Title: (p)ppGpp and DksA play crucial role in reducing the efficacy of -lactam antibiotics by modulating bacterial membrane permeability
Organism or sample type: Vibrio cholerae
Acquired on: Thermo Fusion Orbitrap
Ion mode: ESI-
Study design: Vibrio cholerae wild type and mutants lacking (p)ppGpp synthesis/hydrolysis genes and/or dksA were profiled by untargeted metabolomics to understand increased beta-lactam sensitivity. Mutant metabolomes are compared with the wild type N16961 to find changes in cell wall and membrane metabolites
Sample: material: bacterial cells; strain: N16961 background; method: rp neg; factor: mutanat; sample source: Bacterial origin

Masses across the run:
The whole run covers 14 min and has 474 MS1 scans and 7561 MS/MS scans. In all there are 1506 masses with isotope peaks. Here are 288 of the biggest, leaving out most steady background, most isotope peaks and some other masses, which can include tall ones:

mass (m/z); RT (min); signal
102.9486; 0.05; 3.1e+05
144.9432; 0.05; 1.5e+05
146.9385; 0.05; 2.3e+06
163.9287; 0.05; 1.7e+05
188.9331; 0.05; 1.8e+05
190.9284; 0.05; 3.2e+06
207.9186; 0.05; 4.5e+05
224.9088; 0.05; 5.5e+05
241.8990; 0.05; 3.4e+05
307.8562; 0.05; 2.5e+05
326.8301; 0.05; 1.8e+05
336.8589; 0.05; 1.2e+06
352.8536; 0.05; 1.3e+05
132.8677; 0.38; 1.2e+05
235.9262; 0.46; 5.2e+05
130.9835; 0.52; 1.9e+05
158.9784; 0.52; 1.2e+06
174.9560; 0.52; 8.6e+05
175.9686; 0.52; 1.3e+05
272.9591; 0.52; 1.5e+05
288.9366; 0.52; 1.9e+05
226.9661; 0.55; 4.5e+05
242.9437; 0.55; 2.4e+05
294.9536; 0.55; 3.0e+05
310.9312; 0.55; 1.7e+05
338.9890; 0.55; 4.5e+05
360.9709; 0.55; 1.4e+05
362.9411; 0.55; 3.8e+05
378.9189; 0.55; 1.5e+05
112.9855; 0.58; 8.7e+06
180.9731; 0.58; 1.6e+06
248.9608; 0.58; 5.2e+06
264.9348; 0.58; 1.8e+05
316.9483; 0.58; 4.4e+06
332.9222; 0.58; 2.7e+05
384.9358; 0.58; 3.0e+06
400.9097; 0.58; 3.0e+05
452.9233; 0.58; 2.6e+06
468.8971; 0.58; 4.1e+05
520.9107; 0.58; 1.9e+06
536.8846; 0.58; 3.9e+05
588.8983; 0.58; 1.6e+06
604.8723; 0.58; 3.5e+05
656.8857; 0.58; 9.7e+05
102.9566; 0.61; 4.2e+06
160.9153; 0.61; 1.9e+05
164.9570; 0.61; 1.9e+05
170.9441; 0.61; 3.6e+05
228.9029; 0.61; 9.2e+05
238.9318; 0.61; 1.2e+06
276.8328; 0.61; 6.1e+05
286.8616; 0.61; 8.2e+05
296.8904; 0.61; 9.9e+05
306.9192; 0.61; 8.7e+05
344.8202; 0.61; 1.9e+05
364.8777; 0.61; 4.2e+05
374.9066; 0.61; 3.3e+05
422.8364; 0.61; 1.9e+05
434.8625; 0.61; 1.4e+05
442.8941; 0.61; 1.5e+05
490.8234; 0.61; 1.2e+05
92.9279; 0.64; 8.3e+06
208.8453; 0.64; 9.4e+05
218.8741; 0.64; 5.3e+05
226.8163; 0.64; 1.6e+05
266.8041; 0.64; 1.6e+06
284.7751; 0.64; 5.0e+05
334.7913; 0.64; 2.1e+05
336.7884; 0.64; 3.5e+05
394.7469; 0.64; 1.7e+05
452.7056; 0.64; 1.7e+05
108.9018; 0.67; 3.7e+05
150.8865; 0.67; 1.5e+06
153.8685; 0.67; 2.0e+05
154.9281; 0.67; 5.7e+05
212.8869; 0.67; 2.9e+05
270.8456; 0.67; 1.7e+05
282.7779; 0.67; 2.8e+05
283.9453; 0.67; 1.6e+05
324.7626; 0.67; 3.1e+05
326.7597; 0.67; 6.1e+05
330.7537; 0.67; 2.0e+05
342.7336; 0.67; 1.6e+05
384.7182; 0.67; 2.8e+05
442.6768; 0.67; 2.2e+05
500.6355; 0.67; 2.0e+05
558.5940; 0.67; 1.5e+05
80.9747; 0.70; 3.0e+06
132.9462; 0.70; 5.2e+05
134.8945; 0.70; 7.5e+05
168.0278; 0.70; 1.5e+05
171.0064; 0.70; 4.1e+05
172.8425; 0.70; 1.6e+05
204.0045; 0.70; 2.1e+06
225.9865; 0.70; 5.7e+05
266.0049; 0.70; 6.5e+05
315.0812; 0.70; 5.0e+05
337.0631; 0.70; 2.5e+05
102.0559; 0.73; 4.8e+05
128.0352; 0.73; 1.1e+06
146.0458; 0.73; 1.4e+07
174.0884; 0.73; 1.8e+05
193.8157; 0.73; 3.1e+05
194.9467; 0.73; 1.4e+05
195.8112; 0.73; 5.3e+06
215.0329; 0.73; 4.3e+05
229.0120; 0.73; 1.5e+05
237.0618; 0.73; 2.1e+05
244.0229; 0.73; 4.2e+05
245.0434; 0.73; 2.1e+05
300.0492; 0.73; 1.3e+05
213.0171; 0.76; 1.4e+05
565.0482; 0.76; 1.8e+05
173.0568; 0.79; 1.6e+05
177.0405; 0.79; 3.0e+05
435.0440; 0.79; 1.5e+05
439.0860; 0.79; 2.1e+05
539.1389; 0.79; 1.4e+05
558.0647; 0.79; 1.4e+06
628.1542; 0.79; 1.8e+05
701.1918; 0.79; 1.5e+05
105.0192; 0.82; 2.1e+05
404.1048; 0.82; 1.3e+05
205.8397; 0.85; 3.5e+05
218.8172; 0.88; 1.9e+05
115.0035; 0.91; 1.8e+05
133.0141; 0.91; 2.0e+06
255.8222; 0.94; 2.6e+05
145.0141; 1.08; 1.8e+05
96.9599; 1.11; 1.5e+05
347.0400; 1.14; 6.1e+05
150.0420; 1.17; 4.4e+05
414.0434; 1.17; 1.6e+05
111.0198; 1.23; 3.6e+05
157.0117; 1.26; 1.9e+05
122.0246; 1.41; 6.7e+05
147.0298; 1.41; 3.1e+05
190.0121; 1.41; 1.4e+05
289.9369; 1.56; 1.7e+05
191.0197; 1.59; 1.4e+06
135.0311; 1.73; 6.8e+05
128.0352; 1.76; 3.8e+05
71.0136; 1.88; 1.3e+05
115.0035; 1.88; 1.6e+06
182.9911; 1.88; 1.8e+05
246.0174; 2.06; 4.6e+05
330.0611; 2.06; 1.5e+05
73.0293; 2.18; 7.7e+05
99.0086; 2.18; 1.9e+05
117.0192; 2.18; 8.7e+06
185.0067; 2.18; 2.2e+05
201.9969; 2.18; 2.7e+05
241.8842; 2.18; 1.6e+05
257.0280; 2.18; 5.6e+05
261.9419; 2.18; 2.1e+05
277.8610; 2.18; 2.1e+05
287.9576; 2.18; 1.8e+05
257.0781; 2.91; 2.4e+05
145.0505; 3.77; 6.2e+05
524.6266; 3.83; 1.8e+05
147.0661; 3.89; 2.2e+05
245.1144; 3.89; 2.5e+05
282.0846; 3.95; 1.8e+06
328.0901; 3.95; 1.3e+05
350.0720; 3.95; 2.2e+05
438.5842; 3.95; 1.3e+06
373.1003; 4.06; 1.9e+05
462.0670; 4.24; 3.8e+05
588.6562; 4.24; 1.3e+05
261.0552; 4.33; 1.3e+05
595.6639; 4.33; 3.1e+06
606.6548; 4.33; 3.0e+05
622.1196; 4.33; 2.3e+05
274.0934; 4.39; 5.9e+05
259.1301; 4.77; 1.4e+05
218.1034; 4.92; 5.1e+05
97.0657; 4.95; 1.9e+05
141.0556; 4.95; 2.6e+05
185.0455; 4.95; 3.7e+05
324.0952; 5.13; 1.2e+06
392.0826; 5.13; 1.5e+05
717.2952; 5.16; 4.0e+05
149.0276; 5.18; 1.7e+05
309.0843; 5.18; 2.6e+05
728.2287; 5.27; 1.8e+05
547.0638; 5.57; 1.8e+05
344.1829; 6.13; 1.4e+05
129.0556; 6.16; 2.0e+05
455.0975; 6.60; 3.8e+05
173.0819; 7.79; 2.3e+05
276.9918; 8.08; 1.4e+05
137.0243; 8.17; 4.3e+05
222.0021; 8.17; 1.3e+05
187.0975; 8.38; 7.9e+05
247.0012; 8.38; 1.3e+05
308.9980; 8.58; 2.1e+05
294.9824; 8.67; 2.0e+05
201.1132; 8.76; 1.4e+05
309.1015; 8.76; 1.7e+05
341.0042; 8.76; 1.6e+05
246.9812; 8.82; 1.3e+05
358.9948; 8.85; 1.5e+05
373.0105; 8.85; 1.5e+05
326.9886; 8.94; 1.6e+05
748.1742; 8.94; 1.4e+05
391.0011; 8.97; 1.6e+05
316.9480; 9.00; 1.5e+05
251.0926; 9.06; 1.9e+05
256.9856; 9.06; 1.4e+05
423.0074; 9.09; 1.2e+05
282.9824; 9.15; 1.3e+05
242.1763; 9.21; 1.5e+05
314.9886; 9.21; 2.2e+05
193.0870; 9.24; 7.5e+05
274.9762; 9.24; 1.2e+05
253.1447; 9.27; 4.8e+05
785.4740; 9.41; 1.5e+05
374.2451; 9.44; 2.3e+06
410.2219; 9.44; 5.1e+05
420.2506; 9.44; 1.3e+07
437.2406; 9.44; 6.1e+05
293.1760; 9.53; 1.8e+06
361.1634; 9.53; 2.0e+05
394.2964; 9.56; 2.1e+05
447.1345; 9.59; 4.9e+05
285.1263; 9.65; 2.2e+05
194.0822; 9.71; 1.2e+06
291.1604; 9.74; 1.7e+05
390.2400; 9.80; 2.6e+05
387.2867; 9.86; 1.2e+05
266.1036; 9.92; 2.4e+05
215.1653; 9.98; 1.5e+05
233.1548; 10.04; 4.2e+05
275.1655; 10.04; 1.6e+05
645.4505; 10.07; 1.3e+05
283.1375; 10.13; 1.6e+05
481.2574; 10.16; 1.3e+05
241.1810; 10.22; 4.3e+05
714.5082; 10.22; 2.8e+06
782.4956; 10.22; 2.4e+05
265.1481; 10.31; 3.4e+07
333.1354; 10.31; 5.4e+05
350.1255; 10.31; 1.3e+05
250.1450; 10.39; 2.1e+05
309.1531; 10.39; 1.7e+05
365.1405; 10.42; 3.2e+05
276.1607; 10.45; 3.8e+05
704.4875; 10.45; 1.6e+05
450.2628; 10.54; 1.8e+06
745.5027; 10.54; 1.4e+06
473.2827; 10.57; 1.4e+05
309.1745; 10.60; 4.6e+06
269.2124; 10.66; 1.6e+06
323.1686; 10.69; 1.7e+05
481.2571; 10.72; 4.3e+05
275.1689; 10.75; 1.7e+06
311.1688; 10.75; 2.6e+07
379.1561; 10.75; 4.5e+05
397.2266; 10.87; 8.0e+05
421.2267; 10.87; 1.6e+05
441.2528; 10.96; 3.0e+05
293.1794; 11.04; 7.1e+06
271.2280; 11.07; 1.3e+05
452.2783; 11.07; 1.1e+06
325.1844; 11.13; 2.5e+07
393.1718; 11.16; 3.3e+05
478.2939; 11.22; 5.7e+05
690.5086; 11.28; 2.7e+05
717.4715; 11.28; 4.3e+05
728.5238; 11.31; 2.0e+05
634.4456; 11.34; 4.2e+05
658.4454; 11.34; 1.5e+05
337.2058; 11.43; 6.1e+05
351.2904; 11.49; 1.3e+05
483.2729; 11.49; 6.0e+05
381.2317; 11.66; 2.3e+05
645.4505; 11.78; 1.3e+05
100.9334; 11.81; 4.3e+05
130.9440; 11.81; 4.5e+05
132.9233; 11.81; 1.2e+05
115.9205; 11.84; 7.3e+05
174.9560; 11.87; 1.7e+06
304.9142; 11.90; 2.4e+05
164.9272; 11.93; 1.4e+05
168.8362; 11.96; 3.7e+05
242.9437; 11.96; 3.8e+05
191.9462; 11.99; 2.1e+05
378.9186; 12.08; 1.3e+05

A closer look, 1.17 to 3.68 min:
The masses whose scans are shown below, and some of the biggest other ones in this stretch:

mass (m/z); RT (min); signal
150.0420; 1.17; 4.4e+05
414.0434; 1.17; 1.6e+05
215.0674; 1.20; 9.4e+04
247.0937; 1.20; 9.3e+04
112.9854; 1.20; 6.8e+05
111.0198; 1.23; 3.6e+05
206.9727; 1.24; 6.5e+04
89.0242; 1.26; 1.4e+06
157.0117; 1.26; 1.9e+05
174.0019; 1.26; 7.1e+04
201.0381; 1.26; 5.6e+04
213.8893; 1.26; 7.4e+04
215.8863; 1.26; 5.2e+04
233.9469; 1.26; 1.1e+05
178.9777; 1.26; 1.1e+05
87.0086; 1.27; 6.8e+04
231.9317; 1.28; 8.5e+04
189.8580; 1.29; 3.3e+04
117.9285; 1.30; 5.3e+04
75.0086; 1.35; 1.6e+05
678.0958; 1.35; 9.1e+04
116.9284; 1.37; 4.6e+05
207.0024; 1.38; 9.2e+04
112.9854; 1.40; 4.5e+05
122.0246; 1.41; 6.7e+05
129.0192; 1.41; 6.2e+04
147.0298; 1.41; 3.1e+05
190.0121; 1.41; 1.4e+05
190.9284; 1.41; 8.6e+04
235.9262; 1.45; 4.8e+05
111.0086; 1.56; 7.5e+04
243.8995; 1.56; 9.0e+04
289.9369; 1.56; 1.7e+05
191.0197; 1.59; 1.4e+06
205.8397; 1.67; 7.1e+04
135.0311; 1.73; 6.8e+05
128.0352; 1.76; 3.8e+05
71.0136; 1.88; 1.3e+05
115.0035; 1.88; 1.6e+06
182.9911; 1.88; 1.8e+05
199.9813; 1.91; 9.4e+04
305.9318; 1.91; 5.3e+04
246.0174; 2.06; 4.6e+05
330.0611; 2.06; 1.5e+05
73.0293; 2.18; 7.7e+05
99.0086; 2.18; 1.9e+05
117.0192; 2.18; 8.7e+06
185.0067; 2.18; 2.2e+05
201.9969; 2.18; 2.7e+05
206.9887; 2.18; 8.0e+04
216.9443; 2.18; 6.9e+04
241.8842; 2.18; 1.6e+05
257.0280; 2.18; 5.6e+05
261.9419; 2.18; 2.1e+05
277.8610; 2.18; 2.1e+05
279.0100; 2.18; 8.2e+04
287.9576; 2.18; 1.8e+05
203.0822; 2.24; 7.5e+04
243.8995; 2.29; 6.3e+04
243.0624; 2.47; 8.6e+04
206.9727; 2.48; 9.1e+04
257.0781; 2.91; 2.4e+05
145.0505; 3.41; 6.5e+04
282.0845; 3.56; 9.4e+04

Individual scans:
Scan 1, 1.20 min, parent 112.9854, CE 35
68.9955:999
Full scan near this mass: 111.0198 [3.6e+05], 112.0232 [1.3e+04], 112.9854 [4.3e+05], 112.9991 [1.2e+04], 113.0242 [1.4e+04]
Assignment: Tentatively Trifluoroacetic acid, O=C(O)C(F)(F)F (C2HF3O2, [M-H]-). Estimated probability 0.60.
Ranked candidates for C2HF3O2 [M-H]-: Trifluoroacetic acid, O=C(O)C(F)(F)F 60%; none of these 40%
Peaks: 68.9955 = CF3-

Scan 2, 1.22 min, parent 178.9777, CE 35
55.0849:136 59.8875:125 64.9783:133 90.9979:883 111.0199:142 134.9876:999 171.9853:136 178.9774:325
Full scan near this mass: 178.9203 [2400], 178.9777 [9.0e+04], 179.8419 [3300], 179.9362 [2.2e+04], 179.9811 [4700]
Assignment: Mass differences fit CO2 to 134.9876. No confident formula. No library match.

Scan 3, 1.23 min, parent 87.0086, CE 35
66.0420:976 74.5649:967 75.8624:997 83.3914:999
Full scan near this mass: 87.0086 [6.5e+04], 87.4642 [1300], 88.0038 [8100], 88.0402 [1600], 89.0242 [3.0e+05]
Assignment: Ion formula probably C3H3O3-. This ion alone may not settle the call. Some main peaks are unassigned, so the spectrum may be mixed.

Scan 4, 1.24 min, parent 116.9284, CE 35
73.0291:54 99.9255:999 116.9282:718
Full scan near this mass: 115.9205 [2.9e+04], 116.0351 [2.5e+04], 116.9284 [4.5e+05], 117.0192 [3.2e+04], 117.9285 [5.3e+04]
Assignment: Reads as inorganic or metal-containing ion. Estimated probability 0.65.

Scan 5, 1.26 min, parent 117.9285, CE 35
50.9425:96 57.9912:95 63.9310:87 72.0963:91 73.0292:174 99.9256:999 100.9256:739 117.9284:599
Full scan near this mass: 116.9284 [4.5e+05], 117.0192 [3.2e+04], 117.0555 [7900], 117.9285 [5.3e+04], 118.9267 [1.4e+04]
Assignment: Reads as inorganic or metal-containing ion. Estimated probability 0.80.

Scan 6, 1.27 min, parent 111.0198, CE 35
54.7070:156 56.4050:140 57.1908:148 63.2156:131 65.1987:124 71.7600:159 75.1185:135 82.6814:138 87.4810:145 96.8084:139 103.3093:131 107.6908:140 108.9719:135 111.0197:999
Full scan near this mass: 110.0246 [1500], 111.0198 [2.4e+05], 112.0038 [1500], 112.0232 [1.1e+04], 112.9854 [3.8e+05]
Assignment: Composition C4H3N2O2-; not identified further. Possibly formed in the source. Some main peaks are unassigned, so the spectrum may be mixed.

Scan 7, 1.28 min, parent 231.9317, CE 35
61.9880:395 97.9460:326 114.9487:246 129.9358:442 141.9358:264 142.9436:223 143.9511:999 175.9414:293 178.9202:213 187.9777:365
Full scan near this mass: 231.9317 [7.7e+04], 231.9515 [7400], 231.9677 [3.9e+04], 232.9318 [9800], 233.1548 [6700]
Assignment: Reads as inorganic or metal-containing ion. Estimated probability 0.65.

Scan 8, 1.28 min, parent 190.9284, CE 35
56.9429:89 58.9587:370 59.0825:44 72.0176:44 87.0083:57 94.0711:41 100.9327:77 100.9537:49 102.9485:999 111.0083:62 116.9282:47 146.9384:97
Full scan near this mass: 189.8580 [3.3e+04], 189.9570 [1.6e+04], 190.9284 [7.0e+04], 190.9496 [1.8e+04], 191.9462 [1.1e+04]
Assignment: Reads as inorganic or metal-containing ion. Estimated probability 0.80.

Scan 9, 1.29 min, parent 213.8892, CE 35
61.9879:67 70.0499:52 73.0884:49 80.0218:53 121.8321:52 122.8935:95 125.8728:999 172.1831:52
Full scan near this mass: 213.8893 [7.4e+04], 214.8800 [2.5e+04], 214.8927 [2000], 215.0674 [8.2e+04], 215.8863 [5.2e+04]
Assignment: Reads as inorganic or metal-containing ion. A better scan would help confirm this. Estimated probability 0.78.

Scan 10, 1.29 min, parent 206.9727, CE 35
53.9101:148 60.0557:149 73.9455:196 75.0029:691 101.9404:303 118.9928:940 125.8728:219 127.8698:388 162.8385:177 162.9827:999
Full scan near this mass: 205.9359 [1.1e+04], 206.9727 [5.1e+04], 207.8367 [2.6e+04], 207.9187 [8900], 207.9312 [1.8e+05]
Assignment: Reads as inorganic or metal-containing ion. Estimated probability 0.80.

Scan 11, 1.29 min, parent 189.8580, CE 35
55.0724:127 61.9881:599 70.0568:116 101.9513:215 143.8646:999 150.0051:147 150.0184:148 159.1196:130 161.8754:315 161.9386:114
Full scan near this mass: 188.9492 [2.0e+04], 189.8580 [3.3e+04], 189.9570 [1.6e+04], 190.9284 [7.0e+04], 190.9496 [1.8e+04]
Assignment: Reads as inorganic or metal-containing ion. A better scan would help confirm this. Estimated probability 0.78.

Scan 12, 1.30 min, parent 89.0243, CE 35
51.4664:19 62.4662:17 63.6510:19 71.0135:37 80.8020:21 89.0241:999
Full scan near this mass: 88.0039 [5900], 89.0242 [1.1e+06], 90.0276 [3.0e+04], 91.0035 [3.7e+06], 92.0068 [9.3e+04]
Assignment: Composition C3H5O3-; not identified further. A better scan would help confirm this.

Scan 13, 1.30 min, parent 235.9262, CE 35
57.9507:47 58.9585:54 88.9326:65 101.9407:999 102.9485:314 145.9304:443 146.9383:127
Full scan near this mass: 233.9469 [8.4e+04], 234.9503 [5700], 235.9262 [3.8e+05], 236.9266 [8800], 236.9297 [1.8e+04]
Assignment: Reads as inorganic or metal-containing ion. Estimated probability 0.80.

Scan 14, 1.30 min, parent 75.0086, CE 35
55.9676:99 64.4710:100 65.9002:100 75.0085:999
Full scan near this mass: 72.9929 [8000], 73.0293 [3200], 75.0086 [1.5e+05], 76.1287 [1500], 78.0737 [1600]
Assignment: Composition C2H3O3-; not identified further. A better scan would help confirm this.

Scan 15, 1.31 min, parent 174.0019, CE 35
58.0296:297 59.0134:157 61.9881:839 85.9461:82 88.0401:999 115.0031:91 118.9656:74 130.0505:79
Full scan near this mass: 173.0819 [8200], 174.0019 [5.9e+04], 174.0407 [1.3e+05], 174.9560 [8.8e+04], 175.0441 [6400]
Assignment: No confident formula. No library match. The spectrum may be mixed.

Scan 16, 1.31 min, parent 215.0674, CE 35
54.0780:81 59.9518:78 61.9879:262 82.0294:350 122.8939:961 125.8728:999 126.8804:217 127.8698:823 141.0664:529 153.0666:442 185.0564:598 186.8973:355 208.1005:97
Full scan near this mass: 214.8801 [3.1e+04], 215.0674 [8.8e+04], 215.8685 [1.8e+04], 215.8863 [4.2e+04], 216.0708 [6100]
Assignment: Composition C8H11N2O5-; not identified further. Some main peaks are unassigned, so the spectrum may be mixed.

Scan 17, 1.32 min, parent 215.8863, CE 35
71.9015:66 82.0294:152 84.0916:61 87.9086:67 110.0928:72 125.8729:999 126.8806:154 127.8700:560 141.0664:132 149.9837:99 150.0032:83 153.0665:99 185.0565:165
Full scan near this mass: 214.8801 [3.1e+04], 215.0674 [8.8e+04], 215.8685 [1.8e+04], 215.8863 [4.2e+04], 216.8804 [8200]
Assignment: Reads as inorganic or metal-containing ion. Estimated probability 0.80.

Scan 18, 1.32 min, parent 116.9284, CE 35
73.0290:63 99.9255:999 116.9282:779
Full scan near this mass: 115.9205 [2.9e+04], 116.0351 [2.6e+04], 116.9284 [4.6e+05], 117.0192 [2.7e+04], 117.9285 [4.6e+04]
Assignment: Reads as inorganic or metal-containing ion. Estimated probability 0.65.

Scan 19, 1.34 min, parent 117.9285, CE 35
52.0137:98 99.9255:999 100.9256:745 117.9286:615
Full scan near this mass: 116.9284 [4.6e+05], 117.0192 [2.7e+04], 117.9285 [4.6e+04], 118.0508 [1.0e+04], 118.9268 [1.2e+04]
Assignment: Reads as inorganic or metal-containing ion. A better scan would help confirm this. Estimated probability 0.78.

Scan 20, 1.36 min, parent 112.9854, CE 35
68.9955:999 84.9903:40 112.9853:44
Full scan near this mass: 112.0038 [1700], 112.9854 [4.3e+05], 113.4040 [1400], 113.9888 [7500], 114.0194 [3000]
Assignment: [M-H]- of C2HF3O2, probably Trifluoroacetic acid, O=C(O)C(F)(F)F. A better scan would help confirm this. Estimated probability 0.76.
Ranked candidates for C2HF3O2 [M-H]-: Trifluoroacetic acid, O=C(O)C(F)(F)F 76%; none of these 24%
Peaks: 68.9955 = CF3-; 84.9903 = CF3O-; 112.9853 = precursor

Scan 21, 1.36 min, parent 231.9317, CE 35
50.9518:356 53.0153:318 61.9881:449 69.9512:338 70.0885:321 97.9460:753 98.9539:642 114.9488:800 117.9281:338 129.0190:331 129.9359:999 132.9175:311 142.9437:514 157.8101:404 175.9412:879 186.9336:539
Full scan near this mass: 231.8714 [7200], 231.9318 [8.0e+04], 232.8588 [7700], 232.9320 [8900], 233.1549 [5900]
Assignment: Reads as inorganic or metal-containing ion. Estimated probability 0.80.

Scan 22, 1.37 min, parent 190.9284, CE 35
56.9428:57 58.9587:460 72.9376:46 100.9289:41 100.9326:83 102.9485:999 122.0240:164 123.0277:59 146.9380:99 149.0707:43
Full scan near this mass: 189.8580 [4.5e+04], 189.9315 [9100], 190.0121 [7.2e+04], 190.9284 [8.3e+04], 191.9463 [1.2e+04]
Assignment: Reads as inorganic or metal-containing ion. Estimated probability 0.80.

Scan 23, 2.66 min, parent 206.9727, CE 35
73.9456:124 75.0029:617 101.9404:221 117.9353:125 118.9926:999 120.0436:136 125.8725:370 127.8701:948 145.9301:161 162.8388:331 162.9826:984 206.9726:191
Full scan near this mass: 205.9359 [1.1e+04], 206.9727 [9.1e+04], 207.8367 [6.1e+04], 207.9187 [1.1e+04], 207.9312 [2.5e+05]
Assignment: Reads as inorganic or metal-containing ion. Estimated probability 0.80.

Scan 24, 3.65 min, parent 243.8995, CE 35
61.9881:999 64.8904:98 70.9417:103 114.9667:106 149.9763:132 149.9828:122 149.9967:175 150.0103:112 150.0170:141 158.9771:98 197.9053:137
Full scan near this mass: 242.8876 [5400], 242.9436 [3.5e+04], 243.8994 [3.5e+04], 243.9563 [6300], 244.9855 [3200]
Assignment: Reads as inorganic or metal-containing ion. A better scan would help confirm this. Estimated probability 0.78.

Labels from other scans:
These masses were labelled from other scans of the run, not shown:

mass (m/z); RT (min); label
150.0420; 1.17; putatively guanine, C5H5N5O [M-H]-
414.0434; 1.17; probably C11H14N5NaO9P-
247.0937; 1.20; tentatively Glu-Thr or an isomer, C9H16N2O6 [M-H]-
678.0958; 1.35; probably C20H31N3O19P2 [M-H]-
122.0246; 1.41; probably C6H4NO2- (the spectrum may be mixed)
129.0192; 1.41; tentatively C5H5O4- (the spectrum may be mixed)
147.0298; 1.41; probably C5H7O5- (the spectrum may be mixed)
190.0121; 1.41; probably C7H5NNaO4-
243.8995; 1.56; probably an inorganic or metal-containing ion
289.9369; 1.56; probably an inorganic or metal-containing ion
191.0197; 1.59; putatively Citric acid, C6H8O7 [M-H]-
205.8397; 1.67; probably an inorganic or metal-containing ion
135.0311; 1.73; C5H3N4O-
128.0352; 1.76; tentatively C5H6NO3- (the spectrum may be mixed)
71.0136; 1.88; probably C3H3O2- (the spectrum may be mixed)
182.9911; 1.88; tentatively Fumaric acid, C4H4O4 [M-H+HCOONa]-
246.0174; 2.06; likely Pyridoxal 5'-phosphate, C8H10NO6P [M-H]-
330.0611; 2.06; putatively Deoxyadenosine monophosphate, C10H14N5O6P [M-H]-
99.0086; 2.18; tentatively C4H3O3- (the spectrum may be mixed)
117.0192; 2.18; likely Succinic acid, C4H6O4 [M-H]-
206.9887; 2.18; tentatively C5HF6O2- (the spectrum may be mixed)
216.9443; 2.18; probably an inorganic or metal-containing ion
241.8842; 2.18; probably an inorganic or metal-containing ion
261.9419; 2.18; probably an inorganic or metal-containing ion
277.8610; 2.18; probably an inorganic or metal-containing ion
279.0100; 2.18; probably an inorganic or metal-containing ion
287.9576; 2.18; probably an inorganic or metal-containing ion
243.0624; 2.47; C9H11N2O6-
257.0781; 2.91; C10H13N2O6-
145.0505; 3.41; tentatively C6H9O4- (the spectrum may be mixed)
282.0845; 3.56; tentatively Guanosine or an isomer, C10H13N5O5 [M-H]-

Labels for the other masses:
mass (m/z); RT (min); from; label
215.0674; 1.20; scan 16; probably C8H11N2O5- (the spectrum may be mixed)
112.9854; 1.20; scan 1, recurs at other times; tentatively Trifluoroacetic acid, C2HF3O2 [M-H]-, usually a lab contaminant (perhaps background, or a peak's tail)
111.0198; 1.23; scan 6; probably C4H3N2O2- (the spectrum may be mixed)
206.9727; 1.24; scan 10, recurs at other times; probably an inorganic or metal-containing ion (perhaps background, or a peak's tail)
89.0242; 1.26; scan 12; probably C3H5O3-
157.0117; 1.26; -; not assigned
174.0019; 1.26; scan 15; not assigned
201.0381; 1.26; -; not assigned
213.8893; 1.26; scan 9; probably an inorganic or metal-containing ion
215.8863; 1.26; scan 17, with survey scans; probably an isotope peak of 213.8893
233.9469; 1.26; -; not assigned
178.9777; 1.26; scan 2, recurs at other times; not assigned (perhaps background, or a peak's tail)
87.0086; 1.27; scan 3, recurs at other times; tentatively C3H3O3- (the spectrum may be mixed) (perhaps background, or a peak's tail)
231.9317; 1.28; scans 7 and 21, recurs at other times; probably an inorganic or metal-containing ion (perhaps background, or a peak's tail)
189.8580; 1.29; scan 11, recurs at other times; probably an inorganic or metal-containing ion (perhaps background, or a peak's tail)
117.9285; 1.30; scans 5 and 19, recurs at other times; probably an inorganic or metal-containing ion (perhaps background, or a peak's tail)
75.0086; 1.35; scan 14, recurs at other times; probably C2H3O3- (perhaps background, or a peak's tail)
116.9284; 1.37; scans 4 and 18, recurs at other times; probably an inorganic or metal-containing ion (perhaps background, or a peak's tail)
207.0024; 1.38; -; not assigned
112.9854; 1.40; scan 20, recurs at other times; likely Trifluoroacetic acid, C2HF3O2 [M-H]-, usually a lab contaminant (perhaps background, or a peak's tail)
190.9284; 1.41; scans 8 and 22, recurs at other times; probably an inorganic or metal-containing ion (perhaps background, or a peak's tail)
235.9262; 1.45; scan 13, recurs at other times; probably an inorganic or metal-containing ion (perhaps background, or a peak's tail)
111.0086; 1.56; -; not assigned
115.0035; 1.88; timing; probably [M-H]- of the molecule that gives 182.9911 (tentatively Fumaric acid)
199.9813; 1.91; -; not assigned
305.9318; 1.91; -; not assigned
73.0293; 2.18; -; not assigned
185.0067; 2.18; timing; probably [M-H+HCOONa]- of the molecule that gives 117.0192 (likely Succinic acid)
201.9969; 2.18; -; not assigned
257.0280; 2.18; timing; probably [2M+Na-2H]- of the molecule that gives 117.0192 (likely Succinic acid)
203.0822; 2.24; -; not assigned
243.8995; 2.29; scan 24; probably an inorganic or metal-containing ion
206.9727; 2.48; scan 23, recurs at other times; probably an inorganic or metal-containing ion (perhaps background, or a peak's tail)

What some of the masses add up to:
- At 1.88 min, 2 masses probably come from one molecule, tentatively Fumaric acid (C4H4O4): 182.9911 [M-H+HCOONa]- and 115.0035 [M-H]-.
- At 2.18 min, 3 masses probably come from one molecule, likely Succinic acid (C4H6O4): 117.0192 [M-H]-, 185.0067 [M-H+HCOONa]- and 257.0280 [2M+Na-2H]-.